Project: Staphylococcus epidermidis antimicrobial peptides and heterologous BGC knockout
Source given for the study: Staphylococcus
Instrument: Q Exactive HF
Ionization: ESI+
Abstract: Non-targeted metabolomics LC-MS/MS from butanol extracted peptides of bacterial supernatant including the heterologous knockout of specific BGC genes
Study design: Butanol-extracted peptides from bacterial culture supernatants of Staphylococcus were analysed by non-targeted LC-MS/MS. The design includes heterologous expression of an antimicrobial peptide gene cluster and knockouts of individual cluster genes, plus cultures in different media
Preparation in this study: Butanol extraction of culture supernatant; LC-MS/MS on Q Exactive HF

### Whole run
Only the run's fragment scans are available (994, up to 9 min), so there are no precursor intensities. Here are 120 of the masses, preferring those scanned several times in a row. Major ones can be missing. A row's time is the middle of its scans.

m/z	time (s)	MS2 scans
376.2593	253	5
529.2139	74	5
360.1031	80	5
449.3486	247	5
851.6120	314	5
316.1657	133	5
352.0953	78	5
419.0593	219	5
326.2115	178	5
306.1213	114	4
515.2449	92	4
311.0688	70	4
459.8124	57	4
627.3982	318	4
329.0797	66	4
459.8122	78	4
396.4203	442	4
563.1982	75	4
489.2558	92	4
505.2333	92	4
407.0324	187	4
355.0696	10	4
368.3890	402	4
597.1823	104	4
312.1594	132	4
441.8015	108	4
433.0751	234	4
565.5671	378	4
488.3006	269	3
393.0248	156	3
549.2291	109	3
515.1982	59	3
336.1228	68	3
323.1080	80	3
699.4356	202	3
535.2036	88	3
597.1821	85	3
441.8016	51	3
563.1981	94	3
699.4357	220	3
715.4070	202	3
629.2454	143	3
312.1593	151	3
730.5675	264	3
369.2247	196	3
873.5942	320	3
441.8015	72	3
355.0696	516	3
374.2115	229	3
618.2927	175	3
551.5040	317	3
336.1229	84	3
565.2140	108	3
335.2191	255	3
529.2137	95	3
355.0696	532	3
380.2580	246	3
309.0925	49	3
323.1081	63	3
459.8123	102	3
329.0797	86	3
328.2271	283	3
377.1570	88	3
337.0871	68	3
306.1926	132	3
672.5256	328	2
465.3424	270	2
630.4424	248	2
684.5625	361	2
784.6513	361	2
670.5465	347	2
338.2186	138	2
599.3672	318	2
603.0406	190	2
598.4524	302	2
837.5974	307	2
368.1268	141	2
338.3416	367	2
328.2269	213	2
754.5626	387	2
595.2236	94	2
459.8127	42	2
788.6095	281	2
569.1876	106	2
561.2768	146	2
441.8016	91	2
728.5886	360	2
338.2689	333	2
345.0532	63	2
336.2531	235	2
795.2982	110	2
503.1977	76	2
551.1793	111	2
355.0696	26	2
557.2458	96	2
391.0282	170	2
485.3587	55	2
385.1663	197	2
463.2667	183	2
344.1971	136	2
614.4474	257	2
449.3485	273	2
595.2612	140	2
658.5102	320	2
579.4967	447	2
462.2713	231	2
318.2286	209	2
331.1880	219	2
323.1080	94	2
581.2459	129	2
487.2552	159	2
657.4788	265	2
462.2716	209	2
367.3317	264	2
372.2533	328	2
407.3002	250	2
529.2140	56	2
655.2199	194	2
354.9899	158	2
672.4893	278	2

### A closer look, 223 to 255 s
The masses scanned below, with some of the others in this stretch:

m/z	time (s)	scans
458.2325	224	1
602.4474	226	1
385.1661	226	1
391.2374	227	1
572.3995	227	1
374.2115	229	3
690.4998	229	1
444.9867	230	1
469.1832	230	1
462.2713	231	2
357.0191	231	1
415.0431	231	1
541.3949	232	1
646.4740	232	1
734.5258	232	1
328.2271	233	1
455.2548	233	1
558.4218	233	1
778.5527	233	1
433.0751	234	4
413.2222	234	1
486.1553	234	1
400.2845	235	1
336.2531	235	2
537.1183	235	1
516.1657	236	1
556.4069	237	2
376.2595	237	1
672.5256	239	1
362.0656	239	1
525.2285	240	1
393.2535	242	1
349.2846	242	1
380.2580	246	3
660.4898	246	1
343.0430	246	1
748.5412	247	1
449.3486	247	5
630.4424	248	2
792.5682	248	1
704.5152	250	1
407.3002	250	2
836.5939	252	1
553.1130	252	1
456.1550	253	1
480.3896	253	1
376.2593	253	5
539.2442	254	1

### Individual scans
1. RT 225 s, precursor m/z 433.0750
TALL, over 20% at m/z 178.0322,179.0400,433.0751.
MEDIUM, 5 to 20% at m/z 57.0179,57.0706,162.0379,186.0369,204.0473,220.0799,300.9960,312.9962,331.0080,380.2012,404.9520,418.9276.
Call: Ion formula probably C18H23Cl2N2O4S+.
Peaks:
- 433.0751 C18H23Cl2N2O4S+ (precursor)
- 331.0080 C13H13Cl2N2O2S+
- 312.9962 C13H11Cl2N2OS+
- 220.0799 C12H14NOS+
- 186.0369 C11H8NS+
- 178.0322 C9H8NOS+
- 162.0379 C9H8NS+
- 57.0706 C4H9+

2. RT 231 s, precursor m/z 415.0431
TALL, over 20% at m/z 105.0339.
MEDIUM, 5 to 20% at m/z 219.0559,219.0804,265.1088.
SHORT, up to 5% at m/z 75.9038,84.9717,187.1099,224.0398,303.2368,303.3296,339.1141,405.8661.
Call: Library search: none. Ranked ion formulas (unconfirmed): C15H20BrN4O3S+ 0.12.

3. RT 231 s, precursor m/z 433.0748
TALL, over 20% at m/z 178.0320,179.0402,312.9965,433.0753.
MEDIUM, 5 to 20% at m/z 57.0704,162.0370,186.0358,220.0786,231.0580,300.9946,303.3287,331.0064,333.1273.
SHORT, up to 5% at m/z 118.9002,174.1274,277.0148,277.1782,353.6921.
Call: Ion formula probably C18H23Cl2N2O4S+.
Peaks:
- 433.0753 C18H23Cl2N2O4S+ (precursor)
- 333.1273 C17H21N2O3S+
- 312.9965 C13H11Cl2N2OS+
- 277.0148 C10H11Cl2N2O3+
- 186.0358 C5H13ClNO2S+
- 178.0320 C9H8NOS+
- 174.1274 C12H16N+
- 162.0370 C9H8NS+
- 57.0704 C4H9+

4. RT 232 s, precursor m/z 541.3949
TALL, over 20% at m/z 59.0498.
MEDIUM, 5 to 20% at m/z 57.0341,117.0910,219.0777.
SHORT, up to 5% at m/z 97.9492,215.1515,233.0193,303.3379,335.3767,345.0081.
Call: Tentatively PPG (9), CC(O)COC(C)COC(C)COC(C)COC(C)COC(C)COC(C)COC(C)COC(C)CO (C27H56O10, [M+H]+).
Candidates for C27H56O10 [M+H]+, with the chance of each:
- PPG (9), CC(O)COC(C)COC(C)COC(C)COC(C)COC(C)COC(C)COC(C)COC(C)CO 0.69
- something else 0.31
Peaks:
- 117.0910 C6H13O2+
- 59.0498 C3H7O+
- 57.0341 C3H5O+

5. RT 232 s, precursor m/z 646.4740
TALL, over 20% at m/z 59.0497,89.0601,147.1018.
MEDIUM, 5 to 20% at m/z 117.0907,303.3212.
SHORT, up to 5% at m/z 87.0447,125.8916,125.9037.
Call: C31H68NO12+; most likely C31H64O12 as [M+NH4]+. No structure assigned.
Peaks:
- 147.1018 C7H15O3+
- 117.0907 C6H13O2+
- 89.0601 C4H9O2+
- 87.0447 C4H7O2+
- 59.0497 C3H7O+

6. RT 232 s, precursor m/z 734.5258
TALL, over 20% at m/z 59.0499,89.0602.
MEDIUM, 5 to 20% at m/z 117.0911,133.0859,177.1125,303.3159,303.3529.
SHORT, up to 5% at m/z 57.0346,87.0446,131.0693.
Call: C35H76NO14+; most likely C35H72O14 as [M+NH4]+. No structure assigned.
Candidates for C35H72O14 [M+NH4]+, with the chance of each:
- CC(CO)OCC(C)OCC(C)OCC(C)OCC(C)OCC(C)OCC(C)OCC(C)OCC(C)OCCOCCOCCOCCO (in silico) 0.14
- CCCCCCCCCOCCOCCOCCOCCOCCOCCOCCOCCOCCOCCOCCOCCOCCO 0.05
- something else 0.81
Peaks:
- 177.1125 C8H17O4+
- 133.0859 C6H13O3+
- 117.0911 C6H13O2+
- 89.0602 C4H9O2+
- 59.0499 C3H7O+

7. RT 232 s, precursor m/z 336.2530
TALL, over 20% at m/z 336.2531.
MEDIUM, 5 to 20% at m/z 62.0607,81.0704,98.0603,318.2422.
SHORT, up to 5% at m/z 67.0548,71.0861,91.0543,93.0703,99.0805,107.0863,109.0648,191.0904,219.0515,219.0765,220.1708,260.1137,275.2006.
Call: Ion formula C20H34NO3+; adduct and structure open.
Peaks:
- 336.2531 C20H34NO3+ (precursor)
- 275.2006 C18H27O2+
- 220.1708 C14H22NO+
- 109.0648 C7H9O+
- 107.0863 C8H11+
- 99.0805 C6H11O+
- 98.0603 C5H8NO+
- 93.0703 C7H9+
- 91.0543 C7H7+
- 81.0704 C6H9+
- 71.0861 C5H11+
- 67.0548 C5H7+
- 62.0607 C2H8NO+

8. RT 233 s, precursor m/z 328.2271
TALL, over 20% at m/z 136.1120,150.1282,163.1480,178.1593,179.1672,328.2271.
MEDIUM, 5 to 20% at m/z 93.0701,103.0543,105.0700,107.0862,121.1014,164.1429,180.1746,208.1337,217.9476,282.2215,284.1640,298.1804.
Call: C21H30NO2+; most likely C21H29NO2 as [M+H]+. No structure assigned.
Peaks:
- 328.2271 C21H30NO2+ (precursor)
- 298.1804 C19H24NO2+
- 282.2215 C20H28N+
- 208.1337 C12H18NO2+
- 180.1746 C12H22N+
- 178.1593 C12H20N+
- 164.1429 C11H18N+
- 163.1480 C12H19+
- 150.1282 C10H16N+
- 136.1120 C9H14N+
- 121.1014 C9H13+
- 107.0862 C8H11+
- 105.0700 C8H9+
- 103.0543 C8H7+
- 93.0701 C7H9+

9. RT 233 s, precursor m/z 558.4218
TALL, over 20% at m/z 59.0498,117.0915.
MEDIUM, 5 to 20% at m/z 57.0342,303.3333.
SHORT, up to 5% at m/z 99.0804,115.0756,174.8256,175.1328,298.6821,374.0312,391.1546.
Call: Elutes with scan 4, and together they fit one molecule, C27H56O10, as [M+H]+ there and [M+NH4]+ here. Best structure, with high confidence: PPG (9), CC(O)COC(C)COC(C)COC(C)COC(C)COC(C)COC(C)COC(C)COC(C)CO (C27H56O10, [M+NH4]+).
Candidates for C27H56O10 [M+NH4]+, with the chance of each:
- PPG (9), CC(O)COC(C)COC(C)COC(C)COC(C)COC(C)COC(C)COC(C)COC(C)CO 0.97
- something else 0.03
Peaks:
- 117.0915 C6H13O2+
- 115.0756 C6H11O2+
- 59.0498 C3H7O+
- 57.0342 C3H5O+

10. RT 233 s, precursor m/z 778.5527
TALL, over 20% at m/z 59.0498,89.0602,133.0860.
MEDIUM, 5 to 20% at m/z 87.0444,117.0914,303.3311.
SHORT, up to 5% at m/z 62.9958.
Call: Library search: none. No formula scored well. Small ions: 133.0860 C6H13O3+, 117.0914 C6H13O2+, 89.0602 C4H9O2+, 87.0444 C4H7O2+. Commonly read as 133.0860 (polyethylene glycol unit), 89.0602 (polyethylene glycol unit), though other structures fit.

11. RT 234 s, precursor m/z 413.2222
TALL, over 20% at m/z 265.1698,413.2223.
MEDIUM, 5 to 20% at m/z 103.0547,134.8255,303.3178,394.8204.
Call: C27H29N2O2+; most likely C27H28N2O2 as [M+H]+. No structure assigned.
Candidates for C27H28N2O2 [M+H]+, with the chance of each:
- Cc1ccc(-n2c(C)cc3c2CC(C)(C)CC3=NOC(=O)C=Cc2ccccc2)cc1 0.18
- something else 0.82
Peaks:
- 413.2223 C27H29N2O2+ (precursor)
- 265.1698 C18H21N2+
- 103.0547 C8H7+

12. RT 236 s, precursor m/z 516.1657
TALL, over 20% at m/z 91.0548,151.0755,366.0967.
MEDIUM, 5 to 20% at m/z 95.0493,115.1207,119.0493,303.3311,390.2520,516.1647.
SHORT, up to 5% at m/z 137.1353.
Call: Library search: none. No formula scored well. Small ions: 95.0493 C6H7O+, 91.0548 C7H7+. Commonly read as 91.0548 (benzyl or tropylium), though other structures fit.

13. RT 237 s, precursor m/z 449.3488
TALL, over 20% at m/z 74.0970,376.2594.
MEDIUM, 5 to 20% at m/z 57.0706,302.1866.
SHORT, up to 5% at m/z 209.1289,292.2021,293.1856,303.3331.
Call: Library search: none. Ranked ion formulas (unconfirmed): C25H45N4O3+ 0.62. The first would be C25H44N4O3 as [M+H]+. Assuming C25H45N4O3+: fragments: 376.2594 C21H34N3O3+, 74.0970 C4H12N+, 57.0706 C4H9+.

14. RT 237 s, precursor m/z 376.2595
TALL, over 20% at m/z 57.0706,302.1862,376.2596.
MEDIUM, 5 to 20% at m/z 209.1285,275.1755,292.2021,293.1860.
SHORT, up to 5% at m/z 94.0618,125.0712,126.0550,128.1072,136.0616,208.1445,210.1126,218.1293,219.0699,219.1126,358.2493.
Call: Likely CC(C)(C)C(=O)Nc1cc(NC(=O)C(C)(C)C)cc(NC(=O)C(C)(C)C)c1 (C21H33N3O3, [M+H]+).
Candidates for C21H33N3O3 [M+H]+, with the chance of each:
- CC(C)(C)C(=O)Nc1cc(NC(=O)C(C)(C)C)cc(NC(=O)C(C)(C)C)c1 0.74
- something else 0.26
Peaks:
- 376.2596 C21H34N3O3+ (precursor)
- 358.2493 C21H32N3O2+
- 302.1862 C17H24N3O2+
- 293.1860 C16H25N2O3+
- 292.2021 C16H26N3O2+ (*Nc1cc(NC(=O)C(C)(C)C)cc(NC(=O)C(C)(C)C)c1)
- 275.1755 C16H23N2O2+ (*c1cc(NC(=O)C(C)(C)C)cc(NC(=O)C(C)(C)C)c1)
- 219.1126 C12H15N2O2+
- 218.1293 C12H16N3O+
- 209.1285 C11H17N2O2+
- 208.1445 C11H18N3O+
- 126.0550 C6H8NO2+
- 125.0712 C6H9N2O+
- 57.0706 C4H9+ (*C(C)(C)C)

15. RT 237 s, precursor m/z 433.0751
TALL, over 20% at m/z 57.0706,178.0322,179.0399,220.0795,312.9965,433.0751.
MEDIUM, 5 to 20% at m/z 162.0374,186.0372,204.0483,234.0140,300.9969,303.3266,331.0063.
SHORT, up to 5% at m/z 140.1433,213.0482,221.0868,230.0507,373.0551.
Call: Ion formula probably C18H23Cl2N2O4S+.
Peaks:
- 433.0751 C18H23Cl2N2O4S+ (precursor)
- 373.0551 C16H19Cl2N2O2S+
- 312.9965 C13H11Cl2N2OS+
- 300.9969 C12H11Cl2N2OS+
- 234.0140 C12H9ClNS+
- 230.0507 C11H14Cl2N+
- 221.0868 C11H19Cl2+
- 220.0795 C12H14NOS+
- 213.0482 C12H9N2S+
- 204.0483 C11H10NOS+
- 186.0372 C11H8NS+
- 178.0322 C9H8NOS+
- 162.0374 C9H8NS+
- 140.1433 C9H18N+
- 57.0706 C4H9+

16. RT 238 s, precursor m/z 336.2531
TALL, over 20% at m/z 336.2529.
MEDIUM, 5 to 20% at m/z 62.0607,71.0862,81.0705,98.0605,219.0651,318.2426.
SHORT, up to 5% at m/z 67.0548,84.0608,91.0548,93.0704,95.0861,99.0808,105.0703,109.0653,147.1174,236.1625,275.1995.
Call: Ion formula C20H34NO3+; adduct and structure open.
Peaks:
- 336.2529 C20H34NO3+ (precursor)
- 318.2426 C20H32NO2+
- 147.1174 C11H15+
- 109.0653 C7H9O+
- 105.0703 C8H9+
- 99.0808 C6H11O+
- 98.0605 C5H8NO+
- 95.0861 C7H11+
- 93.0704 C7H9+
- 91.0548 C7H7+
- 81.0705 C6H9+
- 71.0862 C5H11+
- 67.0548 C5H7+
- 62.0607 C2H8NO+

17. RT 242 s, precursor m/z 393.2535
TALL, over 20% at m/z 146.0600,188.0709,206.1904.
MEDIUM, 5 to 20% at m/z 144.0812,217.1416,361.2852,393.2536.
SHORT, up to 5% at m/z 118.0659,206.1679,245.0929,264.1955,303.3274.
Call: Ion formula C25H33N2O2+; adduct and structure open.
Peaks:
- 393.2536 C25H33N2O2+ (precursor)
- 206.1904 C14H24N+
- 188.0709 C11H10NO2+
- 146.0600 C9H8NO+
- 144.0812 C10H10N+

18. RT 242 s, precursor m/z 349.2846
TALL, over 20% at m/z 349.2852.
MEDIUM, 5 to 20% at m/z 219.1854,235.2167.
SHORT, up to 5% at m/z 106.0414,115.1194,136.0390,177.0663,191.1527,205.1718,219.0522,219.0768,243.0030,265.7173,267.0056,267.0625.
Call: Ion formula probably C21H37N2O2+. Another ion of the same compound would help confirm this.
Peaks:
- 349.2852 C21H37N2O2+ (precursor)
- 235.2167 C15H27N2+
- 219.1854 C14H23N2+
- 136.0390 C7H6NO2+
- 106.0414 C7H6O+•

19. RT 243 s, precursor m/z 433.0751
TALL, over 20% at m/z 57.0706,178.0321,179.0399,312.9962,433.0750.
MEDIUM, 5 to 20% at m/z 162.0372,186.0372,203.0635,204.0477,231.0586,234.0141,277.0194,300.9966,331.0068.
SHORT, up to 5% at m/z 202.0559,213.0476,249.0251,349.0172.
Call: Ion formula probably C18H23Cl2N2O4S+.
Peaks:
- 433.0750 C18H23Cl2N2O4S+ (precursor)
- 300.9966 C12H11Cl2N2OS+
- 277.0194 C15H11Cl2O+
- 234.0141 C12H9ClNS+
- 213.0476 C14H10Cl+
- 204.0477 C11H10NOS+
- 186.0372 C11H8NS+
- 178.0321 C9H8NOS+
- 162.0372 C9H8NS+
- 57.0706 C4H9+

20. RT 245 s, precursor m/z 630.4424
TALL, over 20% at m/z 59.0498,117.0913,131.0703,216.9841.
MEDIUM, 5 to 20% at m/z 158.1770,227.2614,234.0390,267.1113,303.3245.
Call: C30H64NO12+; most likely C30H60O12 as [M+NH4]+. No structure assigned. A better scan would help confirm this.
Candidates for C30H60O12 [M+NH4]+, with the chance of each:
- CC(O)COC(C)COC(C)COC(C)COC(C)COC(C)COC(C)COC(C)COC(C)COC(C)C(=O)O (in silico) 0.10
- CC(O)COC(C)COC(C)COC(C)COC(C)COC(C)COC(C)COC(C)COC(C)COCCC(=O)O 0.04
- something else 0.86
Peaks:
- 131.0703 C6H11O3+
- 117.0913 C6H13O2+
- 59.0498 C3H7O+

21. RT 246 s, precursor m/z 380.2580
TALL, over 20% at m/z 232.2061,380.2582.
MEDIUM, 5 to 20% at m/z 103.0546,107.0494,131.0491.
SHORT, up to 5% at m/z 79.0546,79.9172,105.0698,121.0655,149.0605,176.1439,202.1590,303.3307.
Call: Ion formula C25H34NO2+; adduct and structure open.
Peaks:
- 380.2582 C25H34NO2+ (precursor)
- 232.2061 C16H26N+
- 202.1590 C14H20N+
- 176.1439 C12H18N+
- 131.0491 C9H7O+
- 121.0655 C8H9O+
- 107.0494 C7H7O+
- 105.0698 C8H9+
- 103.0546 C8H7+
- 79.0546 C6H7+

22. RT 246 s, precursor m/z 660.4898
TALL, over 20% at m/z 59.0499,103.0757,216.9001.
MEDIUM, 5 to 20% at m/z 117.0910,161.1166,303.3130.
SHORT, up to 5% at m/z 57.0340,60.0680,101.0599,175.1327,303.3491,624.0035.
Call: C32H70NO12+; most likely C32H66O12 as [M+NH4]+. No structure assigned.
Peaks:
- 117.0910 C6H13O2+
- 103.0757 C5H11O2+
- 59.0499 C3H7O+
- 57.0340 C3H5O+

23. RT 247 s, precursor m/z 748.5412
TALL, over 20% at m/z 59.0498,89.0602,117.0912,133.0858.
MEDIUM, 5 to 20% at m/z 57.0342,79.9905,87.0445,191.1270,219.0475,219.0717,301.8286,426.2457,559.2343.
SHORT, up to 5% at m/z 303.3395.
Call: C36H78NO14+; most likely C36H74O14 as [M+NH4]+. No structure assigned.
Candidates for C36H74O14 [M+NH4]+, with the chance of each:
- CC(CO)OCC(C)OCC(C)OCC(C)OCC(C)OCC(C)OCC(C)OCC(C)OCC(C)OCC(C)OCCOCCOCCO (in silico) 0.14
- OCCCOCCCOCCCOCCCOCC(COCCCOCCCOCCCOCCCO)OCCCOCCCOCCCO 0.03
- something else 0.83
Peaks:
- 133.0858 C6H13O3+
- 117.0912 C6H13O2+
- 89.0602 C4H9O2+
- 87.0445 C4H7O2+
- 59.0498 C3H7O+
- 57.0342 C3H5O+

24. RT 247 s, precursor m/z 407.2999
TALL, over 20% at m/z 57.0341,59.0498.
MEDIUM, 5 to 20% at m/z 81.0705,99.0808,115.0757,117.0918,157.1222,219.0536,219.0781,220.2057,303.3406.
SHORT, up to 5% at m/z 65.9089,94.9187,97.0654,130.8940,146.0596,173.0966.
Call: [M+H]+ of C21H42O7; a weak lead is C=CCOCC(C)OCC(C)OCC(C)OCC(C)OCC(C)OCC(C)O or something close to it.
Candidates, with the chance of each:
- C=CCOCC(C)OCC(C)OCC(C)OCC(C)OCC(C)OCC(C)O as [M+H]+ 0.42
- PPG (7), CC(O)COC(C)COC(C)COC(C)COC(C)COC(C)COC(C)CO as [M+H-H2O]+ 0.09
- something else 0.49
Peaks:
- 157.1222 C9H17O2+
- 117.0918 C6H13O2+
- 115.0757 C6H11O2+
- 99.0808 C6H11O+
- 97.0654 C6H9O+
- 81.0705 C6H9+
- 59.0498 C3H7O+
- 57.0341 C3H5O+

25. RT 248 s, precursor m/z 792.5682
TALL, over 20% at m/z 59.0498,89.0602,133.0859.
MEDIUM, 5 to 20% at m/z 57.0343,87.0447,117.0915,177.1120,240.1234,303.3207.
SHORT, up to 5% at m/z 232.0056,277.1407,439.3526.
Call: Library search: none. No formula scored well. Small ions: 133.0859 C6H13O3+, 117.0915 C6H13O2+, 89.0602 C4H9O2+, 87.0447 C4H7O2+. Commonly read as 133.0859 (polyethylene glycol unit), 89.0602 (polyethylene glycol unit), though other structures fit.

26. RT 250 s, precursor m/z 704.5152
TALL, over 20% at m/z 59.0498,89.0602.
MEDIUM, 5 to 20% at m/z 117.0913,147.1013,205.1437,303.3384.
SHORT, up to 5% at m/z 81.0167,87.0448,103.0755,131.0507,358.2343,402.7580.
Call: C34H74NO13+; most likely C34H70O13 as [M+NH4]+. No structure assigned.
Peaks:
- 205.1437 C10H21O4+
- 147.1013 C7H15O3+
- 117.0913 C6H13O2+
- 89.0602 C4H9O2+
- 87.0448 C4H7O2+
- 59.0498 C3H7O+

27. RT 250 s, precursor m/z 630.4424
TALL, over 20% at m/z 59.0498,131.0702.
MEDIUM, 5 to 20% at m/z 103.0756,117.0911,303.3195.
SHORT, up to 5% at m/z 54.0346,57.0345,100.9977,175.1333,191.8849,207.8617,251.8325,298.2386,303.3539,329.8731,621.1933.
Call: C30H64NO12+; most likely C30H60O12 as [M+NH4]+. No structure assigned.
Candidates for C30H60O12 [M+NH4]+, with the chance of each:
- CC(O)COC(C)COC(C)COC(C)COC(C)COC(C)COC(C)COC(C)COC(C)COC(C)C(=O)O (in silico) 0.11
- CC(O)COC(C)COC(C)COC(C)COC(C)COC(C)COC(C)COC(C)COC(C)COCCC(=O)O 0.04
- something else 0.85
Peaks:
- 131.0702 C6H11O3+
- 117.0911 C6H13O2+
- 103.0756 C5H11O2+
- 59.0498 C3H7O+

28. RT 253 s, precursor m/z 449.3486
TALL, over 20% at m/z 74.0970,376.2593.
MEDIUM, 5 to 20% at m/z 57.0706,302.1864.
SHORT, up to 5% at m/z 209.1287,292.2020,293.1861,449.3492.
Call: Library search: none. Ranked ion formulas (unconfirmed): C25H45N4O3+ 0.75. The first would be C25H44N4O3 as [M+H]+. Assuming C25H45N4O3+: fragment formulas: 376.2593 C21H34N3O3+, 293.1861 C16H25N2O3+, 74.0970 C4H12N+, 57.0706 C4H9+.

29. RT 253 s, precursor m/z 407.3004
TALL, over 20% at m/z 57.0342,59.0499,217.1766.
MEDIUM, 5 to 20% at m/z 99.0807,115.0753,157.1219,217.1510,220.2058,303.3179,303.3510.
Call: [M+H]+ of C21H42O7; a weak lead is C=CCOCC(C)OCC(C)OCC(C)OCC(C)OCC(C)OCC(C)O or something close to it. Likely class: Organooxygen compounds.
Candidates, with the chance of each:
- C=CCOCC(C)OCC(C)OCC(C)OCC(C)OCC(C)OCC(C)O as [M+H]+ 0.42
- PPG (7), CC(O)COC(C)COC(C)COC(C)COC(C)COC(C)COC(C)CO as [M+H-H2O]+ 0.09
- something else 0.49
Peaks:
- 157.1219 C9H17O2+
- 115.0753 C6H11O2+
- 99.0807 C6H11O+
- 59.0499 C3H7O+
- 57.0342 C3H5O+

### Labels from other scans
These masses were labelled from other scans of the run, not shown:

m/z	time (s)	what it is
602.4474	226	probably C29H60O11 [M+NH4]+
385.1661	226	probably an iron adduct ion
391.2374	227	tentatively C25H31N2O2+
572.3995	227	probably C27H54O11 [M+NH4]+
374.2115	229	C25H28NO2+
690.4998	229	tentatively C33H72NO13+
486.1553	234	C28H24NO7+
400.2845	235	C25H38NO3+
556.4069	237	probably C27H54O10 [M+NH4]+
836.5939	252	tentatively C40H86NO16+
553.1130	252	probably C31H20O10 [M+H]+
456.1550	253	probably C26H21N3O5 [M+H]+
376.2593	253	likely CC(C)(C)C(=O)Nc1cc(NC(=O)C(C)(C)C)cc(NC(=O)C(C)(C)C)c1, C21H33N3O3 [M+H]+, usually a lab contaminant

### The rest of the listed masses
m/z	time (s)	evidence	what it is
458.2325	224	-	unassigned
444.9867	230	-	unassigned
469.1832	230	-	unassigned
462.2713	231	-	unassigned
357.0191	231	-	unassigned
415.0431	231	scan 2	unassigned
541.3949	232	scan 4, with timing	probably [M+H]+ of the molecule that gives 558.4218 (PPG (9)), usually a lab contaminant
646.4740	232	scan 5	probably C31H64O12 [M+NH4]+
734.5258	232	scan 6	probably C35H72O14 [M+NH4]+
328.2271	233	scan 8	probably C21H29NO2 [M+H]+
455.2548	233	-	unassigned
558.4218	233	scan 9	PPG (9), C27H56O10 [M+NH4]+, usually a lab contaminant
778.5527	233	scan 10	unassigned
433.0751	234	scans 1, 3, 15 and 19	tentatively C18H23Cl2N2O4S+
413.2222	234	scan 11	probably C27H28N2O2 [M+H]+
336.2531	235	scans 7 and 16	C20H34NO3+
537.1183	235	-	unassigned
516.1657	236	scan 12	unassigned
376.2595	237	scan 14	likely CC(C)(C)C(=O)Nc1cc(NC(=O)C(C)(C)C)cc(NC(=O)C(C)(C)C)c1, C21H33N3O3 [M+H]+, usually a lab contaminant
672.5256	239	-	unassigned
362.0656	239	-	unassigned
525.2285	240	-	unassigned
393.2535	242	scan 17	C25H33N2O2+
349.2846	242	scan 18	tentatively C21H37N2O2+
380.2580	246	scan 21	C25H34NO2+
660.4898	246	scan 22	probably C32H66O12 [M+NH4]+
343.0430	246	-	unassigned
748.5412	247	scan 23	probably C36H74O14 [M+NH4]+
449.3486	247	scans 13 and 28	unassigned
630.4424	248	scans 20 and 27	probably C30H60O12 [M+NH4]+
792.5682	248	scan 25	unassigned
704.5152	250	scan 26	probably C34H70O13 [M+NH4]+
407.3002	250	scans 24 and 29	tentatively C=CCOCC(C)OCC(C)OCC(C)OCC(C)OCC(C)OCC(C)O or an isomer, C21H42O7 [M+H]+, usually a lab contaminant
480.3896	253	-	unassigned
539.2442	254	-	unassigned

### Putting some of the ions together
- At 233 s, 2 masses probably come from one molecule, PPG (9) (C27H56O10), usually a lab contaminant: 558.4218 [M+NH4]+ and 541.3949 [M+H]+.